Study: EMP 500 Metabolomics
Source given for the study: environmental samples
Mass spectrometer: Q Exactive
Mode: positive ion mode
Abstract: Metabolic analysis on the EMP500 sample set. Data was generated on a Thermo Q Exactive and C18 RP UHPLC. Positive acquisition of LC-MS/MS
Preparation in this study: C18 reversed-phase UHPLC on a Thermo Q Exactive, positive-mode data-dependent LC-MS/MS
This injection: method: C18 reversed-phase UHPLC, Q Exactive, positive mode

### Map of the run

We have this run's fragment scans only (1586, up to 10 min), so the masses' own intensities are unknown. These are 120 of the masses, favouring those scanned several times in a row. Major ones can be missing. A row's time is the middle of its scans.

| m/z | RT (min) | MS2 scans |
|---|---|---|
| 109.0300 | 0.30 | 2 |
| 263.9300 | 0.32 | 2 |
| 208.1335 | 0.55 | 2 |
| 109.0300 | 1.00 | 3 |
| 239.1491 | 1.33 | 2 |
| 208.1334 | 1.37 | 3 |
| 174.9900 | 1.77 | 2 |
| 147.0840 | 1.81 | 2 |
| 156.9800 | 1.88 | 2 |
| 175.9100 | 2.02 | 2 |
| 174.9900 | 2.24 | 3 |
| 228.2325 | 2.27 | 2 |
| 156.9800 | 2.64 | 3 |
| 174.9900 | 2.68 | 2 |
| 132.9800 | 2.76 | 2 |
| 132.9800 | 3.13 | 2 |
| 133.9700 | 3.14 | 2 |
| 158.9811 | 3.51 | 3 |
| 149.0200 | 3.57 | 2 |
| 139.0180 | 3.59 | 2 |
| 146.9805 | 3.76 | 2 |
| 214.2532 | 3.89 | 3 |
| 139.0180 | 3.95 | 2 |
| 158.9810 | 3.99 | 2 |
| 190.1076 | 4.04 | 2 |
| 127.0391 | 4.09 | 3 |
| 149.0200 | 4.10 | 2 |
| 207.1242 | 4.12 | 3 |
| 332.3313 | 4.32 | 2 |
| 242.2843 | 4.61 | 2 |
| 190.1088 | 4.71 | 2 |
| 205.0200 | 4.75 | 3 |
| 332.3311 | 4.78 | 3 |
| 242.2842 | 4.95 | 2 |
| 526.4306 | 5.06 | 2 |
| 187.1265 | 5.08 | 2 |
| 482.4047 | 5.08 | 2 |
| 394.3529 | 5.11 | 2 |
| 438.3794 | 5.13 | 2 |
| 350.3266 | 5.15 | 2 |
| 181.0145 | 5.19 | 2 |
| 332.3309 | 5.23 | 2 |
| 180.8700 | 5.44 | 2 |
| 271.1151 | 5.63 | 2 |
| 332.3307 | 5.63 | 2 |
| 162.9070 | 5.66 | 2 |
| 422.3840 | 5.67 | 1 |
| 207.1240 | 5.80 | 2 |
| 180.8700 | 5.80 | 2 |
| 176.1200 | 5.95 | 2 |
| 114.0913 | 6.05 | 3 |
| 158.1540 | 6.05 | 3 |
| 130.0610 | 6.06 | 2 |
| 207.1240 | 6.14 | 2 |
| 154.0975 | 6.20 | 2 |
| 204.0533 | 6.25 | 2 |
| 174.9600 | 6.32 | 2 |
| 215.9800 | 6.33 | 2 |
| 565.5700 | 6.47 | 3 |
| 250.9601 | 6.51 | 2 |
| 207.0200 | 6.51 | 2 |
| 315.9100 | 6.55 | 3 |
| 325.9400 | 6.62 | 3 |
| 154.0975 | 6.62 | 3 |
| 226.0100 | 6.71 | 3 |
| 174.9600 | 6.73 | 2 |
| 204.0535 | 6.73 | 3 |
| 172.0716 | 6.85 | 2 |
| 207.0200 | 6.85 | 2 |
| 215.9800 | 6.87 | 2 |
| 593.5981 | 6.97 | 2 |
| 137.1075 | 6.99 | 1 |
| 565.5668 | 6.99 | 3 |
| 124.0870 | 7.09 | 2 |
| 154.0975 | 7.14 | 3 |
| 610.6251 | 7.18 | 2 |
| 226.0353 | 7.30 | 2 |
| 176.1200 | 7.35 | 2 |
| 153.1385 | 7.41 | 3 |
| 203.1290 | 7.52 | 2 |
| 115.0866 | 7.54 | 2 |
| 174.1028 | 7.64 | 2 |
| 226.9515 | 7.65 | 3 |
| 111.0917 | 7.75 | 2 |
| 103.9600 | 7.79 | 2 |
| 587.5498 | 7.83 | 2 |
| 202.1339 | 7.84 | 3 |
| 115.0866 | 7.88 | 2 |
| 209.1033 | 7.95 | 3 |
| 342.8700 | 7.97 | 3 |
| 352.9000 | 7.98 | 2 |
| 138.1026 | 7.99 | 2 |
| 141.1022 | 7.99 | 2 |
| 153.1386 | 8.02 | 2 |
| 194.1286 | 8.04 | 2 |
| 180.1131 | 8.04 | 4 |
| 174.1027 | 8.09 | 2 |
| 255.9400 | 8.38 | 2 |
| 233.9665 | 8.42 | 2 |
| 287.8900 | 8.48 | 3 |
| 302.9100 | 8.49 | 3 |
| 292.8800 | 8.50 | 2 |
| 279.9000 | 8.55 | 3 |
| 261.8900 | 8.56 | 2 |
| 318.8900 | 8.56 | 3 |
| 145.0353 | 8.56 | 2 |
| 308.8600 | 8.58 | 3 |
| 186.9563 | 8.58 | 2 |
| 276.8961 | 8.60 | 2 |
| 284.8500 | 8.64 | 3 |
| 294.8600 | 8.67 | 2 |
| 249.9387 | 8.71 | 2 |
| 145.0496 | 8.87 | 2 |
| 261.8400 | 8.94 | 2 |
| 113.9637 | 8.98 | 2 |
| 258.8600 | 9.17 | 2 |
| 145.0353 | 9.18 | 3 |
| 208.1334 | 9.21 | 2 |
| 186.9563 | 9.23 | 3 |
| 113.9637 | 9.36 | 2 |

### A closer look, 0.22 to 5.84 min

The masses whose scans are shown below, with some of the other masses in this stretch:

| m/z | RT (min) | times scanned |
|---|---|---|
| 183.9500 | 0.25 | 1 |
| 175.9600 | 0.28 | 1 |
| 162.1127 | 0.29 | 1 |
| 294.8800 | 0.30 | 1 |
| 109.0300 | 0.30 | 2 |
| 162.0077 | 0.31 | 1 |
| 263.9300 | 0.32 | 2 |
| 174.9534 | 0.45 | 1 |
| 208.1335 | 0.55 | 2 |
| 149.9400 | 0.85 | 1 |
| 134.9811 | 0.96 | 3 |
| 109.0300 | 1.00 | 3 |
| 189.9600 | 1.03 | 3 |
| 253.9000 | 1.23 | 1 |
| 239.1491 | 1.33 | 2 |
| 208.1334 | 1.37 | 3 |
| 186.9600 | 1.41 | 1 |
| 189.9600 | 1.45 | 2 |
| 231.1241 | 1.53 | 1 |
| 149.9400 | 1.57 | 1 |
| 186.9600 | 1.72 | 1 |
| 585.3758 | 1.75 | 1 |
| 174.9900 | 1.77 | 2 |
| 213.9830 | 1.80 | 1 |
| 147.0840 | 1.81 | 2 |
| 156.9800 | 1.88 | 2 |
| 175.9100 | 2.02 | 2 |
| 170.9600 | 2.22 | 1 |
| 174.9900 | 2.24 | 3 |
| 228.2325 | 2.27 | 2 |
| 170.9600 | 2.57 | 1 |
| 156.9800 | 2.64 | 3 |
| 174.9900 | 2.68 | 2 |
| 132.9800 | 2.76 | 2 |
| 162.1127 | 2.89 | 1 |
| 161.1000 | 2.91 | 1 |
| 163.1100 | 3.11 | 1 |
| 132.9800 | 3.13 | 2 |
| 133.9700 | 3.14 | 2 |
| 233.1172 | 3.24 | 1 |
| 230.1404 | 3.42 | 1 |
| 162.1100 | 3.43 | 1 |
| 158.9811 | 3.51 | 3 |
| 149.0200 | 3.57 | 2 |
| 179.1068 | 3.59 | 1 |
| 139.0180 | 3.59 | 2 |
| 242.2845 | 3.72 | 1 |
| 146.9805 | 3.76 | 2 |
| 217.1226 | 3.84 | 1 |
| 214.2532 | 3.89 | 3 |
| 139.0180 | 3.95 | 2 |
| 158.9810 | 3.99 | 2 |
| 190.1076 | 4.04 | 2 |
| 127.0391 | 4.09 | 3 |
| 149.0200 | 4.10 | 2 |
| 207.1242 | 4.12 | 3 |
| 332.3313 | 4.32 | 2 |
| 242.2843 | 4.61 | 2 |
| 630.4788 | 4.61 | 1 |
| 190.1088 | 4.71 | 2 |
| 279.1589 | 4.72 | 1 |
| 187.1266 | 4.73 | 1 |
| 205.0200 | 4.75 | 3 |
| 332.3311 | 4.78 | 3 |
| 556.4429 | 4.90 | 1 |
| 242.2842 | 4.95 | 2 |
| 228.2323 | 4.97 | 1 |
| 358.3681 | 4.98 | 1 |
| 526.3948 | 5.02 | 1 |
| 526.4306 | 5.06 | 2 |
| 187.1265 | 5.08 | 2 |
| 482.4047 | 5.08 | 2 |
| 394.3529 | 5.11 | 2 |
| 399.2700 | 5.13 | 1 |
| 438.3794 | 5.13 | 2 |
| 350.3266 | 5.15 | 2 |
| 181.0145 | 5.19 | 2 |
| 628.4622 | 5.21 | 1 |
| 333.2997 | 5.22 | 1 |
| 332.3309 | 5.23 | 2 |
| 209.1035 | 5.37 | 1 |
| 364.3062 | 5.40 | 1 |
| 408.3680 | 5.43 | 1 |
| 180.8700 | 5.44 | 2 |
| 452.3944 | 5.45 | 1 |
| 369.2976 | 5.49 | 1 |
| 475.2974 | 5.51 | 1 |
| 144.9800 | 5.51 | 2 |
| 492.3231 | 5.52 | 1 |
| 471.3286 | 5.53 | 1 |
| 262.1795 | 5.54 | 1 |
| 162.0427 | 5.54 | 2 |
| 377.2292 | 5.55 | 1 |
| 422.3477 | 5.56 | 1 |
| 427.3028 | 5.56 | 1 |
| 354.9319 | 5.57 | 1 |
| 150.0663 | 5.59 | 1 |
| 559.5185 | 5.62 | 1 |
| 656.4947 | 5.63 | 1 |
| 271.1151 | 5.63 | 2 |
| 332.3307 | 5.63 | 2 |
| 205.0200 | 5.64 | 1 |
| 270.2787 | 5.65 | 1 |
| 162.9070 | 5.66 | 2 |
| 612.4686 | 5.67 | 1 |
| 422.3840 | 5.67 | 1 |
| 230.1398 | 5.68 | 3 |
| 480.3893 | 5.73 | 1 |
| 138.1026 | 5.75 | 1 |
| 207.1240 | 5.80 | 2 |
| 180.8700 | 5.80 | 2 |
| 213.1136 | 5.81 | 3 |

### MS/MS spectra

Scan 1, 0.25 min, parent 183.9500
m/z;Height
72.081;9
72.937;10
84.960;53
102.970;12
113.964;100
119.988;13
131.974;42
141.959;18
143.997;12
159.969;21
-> Likely inorganic or metal-containing ion. Estimated probability 0.65.

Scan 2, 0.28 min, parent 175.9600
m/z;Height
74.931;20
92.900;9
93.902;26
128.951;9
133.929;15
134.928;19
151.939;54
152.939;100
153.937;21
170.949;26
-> Likely inorganic or metal-containing ion. Estimated probability 0.65.

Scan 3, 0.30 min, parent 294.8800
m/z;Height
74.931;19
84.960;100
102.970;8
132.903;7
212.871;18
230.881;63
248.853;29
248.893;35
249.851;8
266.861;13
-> Likely inorganic or metal-containing ion. Estimated probability 0.65.

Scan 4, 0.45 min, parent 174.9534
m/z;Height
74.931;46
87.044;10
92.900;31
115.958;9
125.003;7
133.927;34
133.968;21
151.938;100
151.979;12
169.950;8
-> Likely inorganic or metal-containing ion. Estimated probability 0.80.

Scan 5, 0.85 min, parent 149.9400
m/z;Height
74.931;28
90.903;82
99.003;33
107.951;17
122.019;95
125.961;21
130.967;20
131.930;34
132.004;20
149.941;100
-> Likely inorganic or metal-containing ion. Estimated probability 0.80.

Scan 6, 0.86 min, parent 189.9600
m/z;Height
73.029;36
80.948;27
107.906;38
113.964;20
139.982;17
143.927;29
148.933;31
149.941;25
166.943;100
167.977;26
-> Likely inorganic or metal-containing ion. Estimated probability 0.80.

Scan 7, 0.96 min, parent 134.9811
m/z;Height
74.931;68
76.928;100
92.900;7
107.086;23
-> Likely inorganic or metal-containing ion. Estimated probability 0.80.

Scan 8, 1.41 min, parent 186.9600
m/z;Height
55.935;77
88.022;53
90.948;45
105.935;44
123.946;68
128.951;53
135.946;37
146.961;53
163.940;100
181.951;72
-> Likely inorganic or metal-containing ion. Estimated probability 0.80.

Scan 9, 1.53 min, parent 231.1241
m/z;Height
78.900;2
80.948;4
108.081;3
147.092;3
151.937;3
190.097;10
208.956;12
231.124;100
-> Ion formula probably C11H19O5+. This scan alone may not settle the call.

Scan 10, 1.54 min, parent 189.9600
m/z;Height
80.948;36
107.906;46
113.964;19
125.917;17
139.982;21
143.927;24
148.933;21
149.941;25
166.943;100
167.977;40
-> Likely inorganic or metal-containing ion. Estimated probability 0.80.

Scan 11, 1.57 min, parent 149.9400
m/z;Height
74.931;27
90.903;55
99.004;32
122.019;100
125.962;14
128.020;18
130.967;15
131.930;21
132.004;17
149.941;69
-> Likely inorganic or metal-containing ion. Estimated probability 0.80.

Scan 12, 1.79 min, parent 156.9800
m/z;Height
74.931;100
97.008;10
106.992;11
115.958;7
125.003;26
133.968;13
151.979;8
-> Likely inorganic or metal-containing ion. Estimated probability 0.80.

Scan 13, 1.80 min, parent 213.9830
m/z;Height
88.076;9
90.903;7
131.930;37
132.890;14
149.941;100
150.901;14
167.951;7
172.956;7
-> Likely inorganic or metal-containing ion. Estimated probability 0.80.

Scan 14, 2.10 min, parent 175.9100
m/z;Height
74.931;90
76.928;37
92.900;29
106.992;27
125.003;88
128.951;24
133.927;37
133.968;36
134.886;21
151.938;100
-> Likely inorganic or metal-containing ion. Estimated probability 0.80.

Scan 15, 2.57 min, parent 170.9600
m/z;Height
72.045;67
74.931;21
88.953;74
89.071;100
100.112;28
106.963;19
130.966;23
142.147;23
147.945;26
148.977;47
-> Likely inorganic or metal-containing ion. Estimated probability 0.80.

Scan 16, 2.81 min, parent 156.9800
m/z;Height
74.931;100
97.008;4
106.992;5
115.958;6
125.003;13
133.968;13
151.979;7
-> Likely inorganic or metal-containing ion. Estimated probability 0.80.

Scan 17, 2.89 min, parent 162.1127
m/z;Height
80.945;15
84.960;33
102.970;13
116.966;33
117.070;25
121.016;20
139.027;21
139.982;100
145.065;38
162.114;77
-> The ion is C7H16NO3+. This scan alone may not settle the call. Much of the strong signal is not assigned to this ion.

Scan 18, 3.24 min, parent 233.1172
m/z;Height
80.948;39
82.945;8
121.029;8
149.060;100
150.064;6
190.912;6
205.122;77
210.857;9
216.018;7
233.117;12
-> Ion formula probably C14H17O3+. This spectrum alone may not be enough to confirm it. Estimated probability 0.84.
Assigned peaks: 233.117 C14H17O3+ (precursor); 205.122 C13H17O2+ loss of CO; 149.060 C9H9O2+ loss of C5H8O; 121.029 C7H5O2+
Structure candidates for C14H18O4 [M+H-H2O]+, most likely first: 5-(4-ethoxyphenyl)-3-methyl-5-oxopentanoic acid, CCOc1ccc(C(=O)CC(C)CC(=O)O)cc1, p=34%; not listed, p=66%

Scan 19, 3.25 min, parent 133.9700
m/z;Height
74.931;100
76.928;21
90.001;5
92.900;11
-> Likely inorganic or metal-containing ion. Estimated probability 0.80.

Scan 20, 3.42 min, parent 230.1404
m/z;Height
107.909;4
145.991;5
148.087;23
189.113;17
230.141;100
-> Ion formula probably C12H16N5+. This scan alone may not settle the call. Estimated probability 0.89.
Assigned peaks: 230.141 C12H16N5+ (precursor); 189.113 C10H13N4+ loss of C2H3N; 148.087 C8H10N3+ loss of C4H6N2

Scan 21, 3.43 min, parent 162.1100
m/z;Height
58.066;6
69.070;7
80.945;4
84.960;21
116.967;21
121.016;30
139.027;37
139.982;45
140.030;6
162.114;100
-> No confident formula. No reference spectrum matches.

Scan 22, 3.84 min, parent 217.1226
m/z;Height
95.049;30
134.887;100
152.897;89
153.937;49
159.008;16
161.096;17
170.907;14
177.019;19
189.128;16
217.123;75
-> The ion is C14H17O2+. This scan alone may not settle the call.

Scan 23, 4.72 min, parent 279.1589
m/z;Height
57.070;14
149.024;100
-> [M+H]+ of C16H22O4; a weak lead is Dibutyl phthalate, CCCCOC(=O)c1ccccc1C(=O)OCCCC or something close to it. Estimated probability 0.55. Class: Benzene and substituted derivatives.
Assigned peaks: 149.024 C8H5O3+; 57.070 C4H9+

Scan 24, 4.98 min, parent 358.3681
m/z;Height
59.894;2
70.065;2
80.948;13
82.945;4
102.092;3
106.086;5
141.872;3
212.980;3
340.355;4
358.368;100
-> Ion formula probably C22H48NO2+.

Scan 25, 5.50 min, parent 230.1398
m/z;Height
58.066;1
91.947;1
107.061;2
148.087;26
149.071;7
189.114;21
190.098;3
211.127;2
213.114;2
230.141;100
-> Ion formula probably C12H16N5+. Estimated probability 0.56.
Assigned peaks: 230.141 C12H16N5+ (precursor); 213.114 C12H13N4+ loss of NH3; 189.114 C10H13N4+ loss of C2H3N; 148.087 C8H10N3+ loss of C4H6N2; 107.061 C6H7N2+; 58.066 C3H8N+

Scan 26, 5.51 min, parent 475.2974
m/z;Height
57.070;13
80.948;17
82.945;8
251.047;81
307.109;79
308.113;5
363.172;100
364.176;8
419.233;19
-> Tentatively bis(2,4-ditert-butylphenyl) hydrogen phosphate, CC(C)(C)c1ccc(OP(=O)(O)Oc2ccc(C(C)(C)C)cc2C(C)(C)C)c(C(C)(C)C)c1 (C28H43O4P, [M+H]+). Estimated probability 0.58. Class: Organic phosphoric acids and derivatives.
Assigned peaks: 419.233 C24H36O4P+ loss of C4H8; 363.172 C20H28O4P+; 307.109 C16H20O4P+; 251.047 C12H12O4P+; 57.070 C4H9+
Structure candidates for C28H43O4P [M+H]+, most likely first: bis(2,4-ditert-butylphenyl) hydrogen phosphate, CC(C)(C)c1ccc(OP(=O)(O)Oc2ccc(C(C)(C)C)cc2C(C)(C)C)c(C(C)(C)C)c1, p=58%; not listed, p=42%

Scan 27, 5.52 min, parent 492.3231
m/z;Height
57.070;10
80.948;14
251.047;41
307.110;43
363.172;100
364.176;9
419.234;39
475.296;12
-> Comes out with scan 26, and together they fit one molecule, C28H43O4P, as [M+H]+ there and [M+NH4]+ here. Tentatively bis(2,4-ditert-butylphenyl) hydrogen phosphate, CC(C)(C)c1ccc(OP(=O)(O)Oc2ccc(C(C)(C)C)cc2C(C)(C)C)c(C(C)(C)C)c1 (C28H43O4P, [M+NH4]+). Estimated probability 0.63. Class: Organic phosphoric acids and derivatives.
Assigned peaks: 475.296 C28H44O4P+ loss of NH3; 419.234 C24H36O4P+ loss of C4H11N; 363.172 C20H28O4P+; 307.110 C16H20O4P+; 251.047 C12H12O4P+; 57.070 C4H9+
Structure candidates for C28H43O4P [M+NH4]+, most likely first: bis(2,4-ditert-butylphenyl) hydrogen phosphate, CC(C)(C)c1ccc(OP(=O)(O)Oc2ccc(C(C)(C)C)cc2C(C)(C)C)c(C(C)(C)C)c1, p=63%; bis(2,6-ditert-butylphenyl) hydrogen phosphate, CC(C)(C)c1cccc(C(C)(C)C)c1OP(=O)(O)Oc1c(C(C)(C)C)cccc1C(C)(C)C, p=4%; bis(3,5-ditert-butylphenyl) hydrogen phosphate, CC(C)(C)c1cc(OP(=O)(O)Oc2cc(C(C)(C)C)cc(C(C)(C)C)c2)cc(C(C)(C)C)c1, p=3%; not listed, p=30%

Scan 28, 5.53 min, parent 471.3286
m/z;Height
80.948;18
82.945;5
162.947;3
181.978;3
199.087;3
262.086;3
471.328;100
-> Ion formula probably C24H48NaO7+. Another ion of the same compound would help confirm this.

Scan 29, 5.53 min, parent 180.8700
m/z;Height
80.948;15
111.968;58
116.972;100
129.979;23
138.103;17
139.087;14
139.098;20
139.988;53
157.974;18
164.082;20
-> No confident formula. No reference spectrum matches.

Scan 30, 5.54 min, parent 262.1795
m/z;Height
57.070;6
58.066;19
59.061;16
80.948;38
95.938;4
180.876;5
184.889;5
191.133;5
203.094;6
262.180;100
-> Ion formula probably C16H24NO2+. This scan alone may not settle the call.

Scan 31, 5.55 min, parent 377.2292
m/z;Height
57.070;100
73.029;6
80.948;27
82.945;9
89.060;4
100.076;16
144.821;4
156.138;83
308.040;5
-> Tentative formulas, best first: C17H33N2O7+, score 0.12. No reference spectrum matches.

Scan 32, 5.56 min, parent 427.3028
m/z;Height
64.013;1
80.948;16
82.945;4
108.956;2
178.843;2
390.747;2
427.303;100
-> Ion formula probably C22H44NaO6+. Another ion of the same compound would help confirm this.

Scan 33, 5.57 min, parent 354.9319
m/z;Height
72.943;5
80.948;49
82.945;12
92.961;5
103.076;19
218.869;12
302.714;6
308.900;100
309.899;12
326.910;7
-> Likely inorganic or metal-containing ion. This scan alone may not settle the call. Estimated probability 0.78.

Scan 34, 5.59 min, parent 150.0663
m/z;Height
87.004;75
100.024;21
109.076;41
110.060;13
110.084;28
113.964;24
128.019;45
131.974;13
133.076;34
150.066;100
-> Ion formula probably C7H8N3O+. This spectrum alone may not be enough to confirm it.

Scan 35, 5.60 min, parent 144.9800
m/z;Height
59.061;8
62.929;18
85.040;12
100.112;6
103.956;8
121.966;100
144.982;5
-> Likely inorganic or metal-containing ion. This scan alone may not settle the call. Estimated probability 0.77.

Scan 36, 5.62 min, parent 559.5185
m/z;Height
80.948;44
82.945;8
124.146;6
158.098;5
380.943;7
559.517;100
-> The ion is C34H68N2NaO2+. Another ion of the same compound would help confirm this.

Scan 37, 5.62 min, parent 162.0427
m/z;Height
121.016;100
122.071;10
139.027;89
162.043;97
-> Likely calcium adduct ion: CaC2H10N4O2+. Estimated probability 0.67.

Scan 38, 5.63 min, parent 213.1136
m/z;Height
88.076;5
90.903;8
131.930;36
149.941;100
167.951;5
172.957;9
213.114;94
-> Likely inorganic or metal-containing ion. Estimated probability 0.80.

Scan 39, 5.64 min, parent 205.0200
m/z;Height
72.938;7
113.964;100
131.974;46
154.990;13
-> Likely inorganic or metal-containing ion. Estimated probability 0.80.

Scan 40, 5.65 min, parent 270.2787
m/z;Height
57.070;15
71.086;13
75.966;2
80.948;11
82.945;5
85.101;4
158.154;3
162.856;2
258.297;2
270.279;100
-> Ion C17H36NO+, likely [M+H]+ of C17H35NO; structure open. Estimated probability 0.89.
Assigned peaks: 270.279 C17H36NO+ (precursor); 158.154 C9H20NO+; 85.101 C6H13+; 71.086 C5H11+; 57.070 C4H9+

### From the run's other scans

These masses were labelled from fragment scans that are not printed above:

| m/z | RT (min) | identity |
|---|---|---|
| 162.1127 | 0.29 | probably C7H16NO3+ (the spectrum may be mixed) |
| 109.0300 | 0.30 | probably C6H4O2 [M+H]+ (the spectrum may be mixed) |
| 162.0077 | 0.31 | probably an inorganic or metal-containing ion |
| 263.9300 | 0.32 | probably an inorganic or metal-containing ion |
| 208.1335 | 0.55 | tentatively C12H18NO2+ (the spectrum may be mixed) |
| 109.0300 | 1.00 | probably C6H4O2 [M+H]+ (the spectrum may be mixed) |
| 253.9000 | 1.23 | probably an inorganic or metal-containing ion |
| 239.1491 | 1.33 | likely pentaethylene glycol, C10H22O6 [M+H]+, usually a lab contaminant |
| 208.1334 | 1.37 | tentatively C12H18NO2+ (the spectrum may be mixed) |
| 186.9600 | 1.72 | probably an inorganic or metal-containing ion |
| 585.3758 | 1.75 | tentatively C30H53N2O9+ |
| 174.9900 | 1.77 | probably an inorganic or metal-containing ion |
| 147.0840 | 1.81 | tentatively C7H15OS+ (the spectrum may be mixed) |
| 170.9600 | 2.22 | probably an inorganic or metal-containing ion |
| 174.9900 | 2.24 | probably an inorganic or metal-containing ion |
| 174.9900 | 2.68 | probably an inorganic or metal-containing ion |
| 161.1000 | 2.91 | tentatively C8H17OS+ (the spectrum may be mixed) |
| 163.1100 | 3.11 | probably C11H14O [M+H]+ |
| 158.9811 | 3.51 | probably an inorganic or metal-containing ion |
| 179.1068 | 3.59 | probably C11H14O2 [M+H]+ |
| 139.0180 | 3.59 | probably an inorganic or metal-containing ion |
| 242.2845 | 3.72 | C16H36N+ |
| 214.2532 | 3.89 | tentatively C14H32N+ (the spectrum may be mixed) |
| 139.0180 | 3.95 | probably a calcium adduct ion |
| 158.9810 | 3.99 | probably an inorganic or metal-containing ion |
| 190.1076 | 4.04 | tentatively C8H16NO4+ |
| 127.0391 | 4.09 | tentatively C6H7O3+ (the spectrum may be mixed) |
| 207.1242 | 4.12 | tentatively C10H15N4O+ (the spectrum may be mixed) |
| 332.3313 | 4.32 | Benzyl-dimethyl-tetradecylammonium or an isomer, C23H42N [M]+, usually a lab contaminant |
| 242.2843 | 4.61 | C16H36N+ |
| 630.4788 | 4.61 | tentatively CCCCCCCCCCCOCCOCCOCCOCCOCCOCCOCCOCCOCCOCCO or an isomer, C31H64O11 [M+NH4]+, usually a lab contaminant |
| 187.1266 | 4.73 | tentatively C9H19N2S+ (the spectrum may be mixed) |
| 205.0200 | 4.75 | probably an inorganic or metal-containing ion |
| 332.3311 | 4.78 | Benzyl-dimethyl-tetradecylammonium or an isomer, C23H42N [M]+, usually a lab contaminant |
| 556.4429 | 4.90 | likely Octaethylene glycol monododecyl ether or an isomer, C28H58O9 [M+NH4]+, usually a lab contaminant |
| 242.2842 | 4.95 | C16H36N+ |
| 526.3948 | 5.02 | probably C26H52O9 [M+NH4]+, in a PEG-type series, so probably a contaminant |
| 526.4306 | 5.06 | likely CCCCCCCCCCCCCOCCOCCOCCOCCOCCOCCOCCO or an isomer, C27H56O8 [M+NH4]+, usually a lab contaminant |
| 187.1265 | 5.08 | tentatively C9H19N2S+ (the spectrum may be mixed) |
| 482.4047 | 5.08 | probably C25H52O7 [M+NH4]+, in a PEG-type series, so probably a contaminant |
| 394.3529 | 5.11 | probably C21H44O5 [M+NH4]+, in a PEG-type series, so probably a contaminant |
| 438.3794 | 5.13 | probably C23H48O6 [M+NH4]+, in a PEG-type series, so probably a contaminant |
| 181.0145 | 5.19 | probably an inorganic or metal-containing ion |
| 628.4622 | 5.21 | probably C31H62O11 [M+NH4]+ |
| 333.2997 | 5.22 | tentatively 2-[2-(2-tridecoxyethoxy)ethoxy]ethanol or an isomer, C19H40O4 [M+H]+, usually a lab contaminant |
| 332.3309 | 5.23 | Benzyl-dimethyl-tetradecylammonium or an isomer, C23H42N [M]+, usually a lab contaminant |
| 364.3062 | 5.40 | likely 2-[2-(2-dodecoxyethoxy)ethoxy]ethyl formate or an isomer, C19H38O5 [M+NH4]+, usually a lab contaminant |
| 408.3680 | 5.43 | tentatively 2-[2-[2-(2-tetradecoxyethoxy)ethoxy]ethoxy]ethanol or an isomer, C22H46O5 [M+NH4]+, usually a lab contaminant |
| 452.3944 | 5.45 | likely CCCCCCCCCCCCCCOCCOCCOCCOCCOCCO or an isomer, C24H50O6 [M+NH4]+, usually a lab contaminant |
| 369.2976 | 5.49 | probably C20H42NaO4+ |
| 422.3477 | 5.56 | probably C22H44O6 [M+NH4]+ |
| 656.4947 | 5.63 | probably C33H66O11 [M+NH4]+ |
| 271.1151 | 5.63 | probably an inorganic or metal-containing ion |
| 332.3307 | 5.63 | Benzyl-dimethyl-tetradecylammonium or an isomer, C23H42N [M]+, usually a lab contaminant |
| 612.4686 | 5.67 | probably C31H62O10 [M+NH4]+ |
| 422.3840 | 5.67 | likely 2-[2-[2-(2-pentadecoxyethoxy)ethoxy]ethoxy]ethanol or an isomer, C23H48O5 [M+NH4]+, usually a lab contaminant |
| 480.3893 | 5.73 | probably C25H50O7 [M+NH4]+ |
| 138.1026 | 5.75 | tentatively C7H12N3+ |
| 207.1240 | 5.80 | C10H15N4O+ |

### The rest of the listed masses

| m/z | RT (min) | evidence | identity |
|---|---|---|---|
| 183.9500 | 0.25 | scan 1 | probably an inorganic or metal-containing ion |
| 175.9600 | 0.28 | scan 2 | probably an inorganic or metal-containing ion |
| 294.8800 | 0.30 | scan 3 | probably an inorganic or metal-containing ion |
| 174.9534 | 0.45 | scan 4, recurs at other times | probably an inorganic or metal-containing ion (perhaps background, or a peak's tail) |
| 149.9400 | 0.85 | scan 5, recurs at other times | probably an inorganic or metal-containing ion (perhaps background, or a peak's tail) |
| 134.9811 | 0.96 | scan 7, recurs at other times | probably an inorganic or metal-containing ion (perhaps background, or a peak's tail) |
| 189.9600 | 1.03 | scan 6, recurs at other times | probably an inorganic or metal-containing ion (perhaps background, or a peak's tail) |
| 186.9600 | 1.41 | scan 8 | probably an inorganic or metal-containing ion |
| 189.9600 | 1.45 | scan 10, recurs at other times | probably an inorganic or metal-containing ion (perhaps background, or a peak's tail) |
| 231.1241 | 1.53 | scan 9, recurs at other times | tentatively C11H19O5+ (perhaps background, or a peak's tail) |
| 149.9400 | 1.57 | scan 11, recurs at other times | probably an inorganic or metal-containing ion (perhaps background, or a peak's tail) |
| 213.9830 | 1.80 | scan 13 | probably an inorganic or metal-containing ion |
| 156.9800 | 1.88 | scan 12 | probably an inorganic or metal-containing ion |
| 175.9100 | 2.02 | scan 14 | probably an inorganic or metal-containing ion |
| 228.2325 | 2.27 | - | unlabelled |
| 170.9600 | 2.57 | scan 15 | probably an inorganic or metal-containing ion |
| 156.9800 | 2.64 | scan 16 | probably an inorganic or metal-containing ion |
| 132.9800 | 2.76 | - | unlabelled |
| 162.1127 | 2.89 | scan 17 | probably C7H16NO3+ (the spectrum may be mixed) |
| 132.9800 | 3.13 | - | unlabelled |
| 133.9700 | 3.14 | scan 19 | probably an inorganic or metal-containing ion |
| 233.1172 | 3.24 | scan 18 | tentatively C14H17O3+ |
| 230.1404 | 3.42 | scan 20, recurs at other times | tentatively C12H16N5+ (perhaps background, or a peak's tail) |
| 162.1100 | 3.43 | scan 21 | unlabelled |
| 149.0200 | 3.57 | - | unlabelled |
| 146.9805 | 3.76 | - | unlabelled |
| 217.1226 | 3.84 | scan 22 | probably C14H17O2+ |
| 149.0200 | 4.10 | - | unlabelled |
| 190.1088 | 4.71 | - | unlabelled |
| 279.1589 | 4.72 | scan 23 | tentatively Dibutyl phthalate or an isomer, C16H22O4 [M+H]+, usually a lab contaminant |
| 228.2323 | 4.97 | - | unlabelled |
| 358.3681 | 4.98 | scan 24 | tentatively C22H48NO2+ |
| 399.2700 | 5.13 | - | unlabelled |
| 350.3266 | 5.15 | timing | probably [M+NH4]+ of the molecule that gives 333.2997 (tentatively 2-[2-(2-tridecoxyethoxy)ethoxy]ethanol or an isomer), usually a lab contaminant |
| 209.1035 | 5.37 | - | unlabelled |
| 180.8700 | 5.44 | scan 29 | unlabelled |
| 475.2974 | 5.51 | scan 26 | tentatively bis(2,4-ditert-butylphenyl) hydrogen phosphate, C28H43O4P [M+H]+, usually a lab contaminant |
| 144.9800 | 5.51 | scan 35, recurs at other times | probably an inorganic or metal-containing ion (perhaps background, or a peak's tail) |
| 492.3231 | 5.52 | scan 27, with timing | probably [M+NH4]+ of the molecule that gives 475.2974 (C28H43O4P), usually a lab contaminant |
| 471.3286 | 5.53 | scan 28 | tentatively C24H48NaO7+ |
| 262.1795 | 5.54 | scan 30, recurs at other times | tentatively C16H24NO2+ (perhaps background, or a peak's tail) |
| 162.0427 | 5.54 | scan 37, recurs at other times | probably a calcium adduct ion (perhaps background, or a peak's tail) |
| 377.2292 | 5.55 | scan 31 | unlabelled |
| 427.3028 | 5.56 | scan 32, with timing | probably [M+Na]+ of the molecule that gives 422.3477 (C22H44O6) |
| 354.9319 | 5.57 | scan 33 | probably an inorganic or metal-containing ion |
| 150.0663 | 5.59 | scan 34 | tentatively C7H8N3O+ |
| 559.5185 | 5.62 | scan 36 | probably C34H68N2NaO2+ |
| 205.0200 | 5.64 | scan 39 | probably an inorganic or metal-containing ion |
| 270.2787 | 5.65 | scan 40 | probably C17H35NO [M+H]+ |
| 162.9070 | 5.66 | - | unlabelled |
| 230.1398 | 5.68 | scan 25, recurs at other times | tentatively C12H16N5+ (perhaps background, or a peak's tail) |
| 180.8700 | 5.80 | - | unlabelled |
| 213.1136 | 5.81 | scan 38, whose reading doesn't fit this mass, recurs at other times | unlabelled (perhaps background, or a peak's tail) |

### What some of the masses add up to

- At 5.22 min, 2 masses probably come from one molecule, tentatively 2-[2-(2-tridecoxyethoxy)ethoxy]ethanol or an isomer (C19H40O4), usually a lab contaminant: 333.2997 [M+H]+ and 350.3266 [M+NH4]+.
- At 5.51 min, 2 masses probably come from one molecule, tentatively bis(2,4-ditert-butylphenyl) hydrogen phosphate (C28H43O4P), usually a lab contaminant: 475.2974 [M+H]+ and 492.3231 [M+NH4]+.
- At 5.56 min, 2 masses probably come from one molecule, C22H44O6: 422.3477 [M+NH4]+ and 427.3028 [M+Na]+.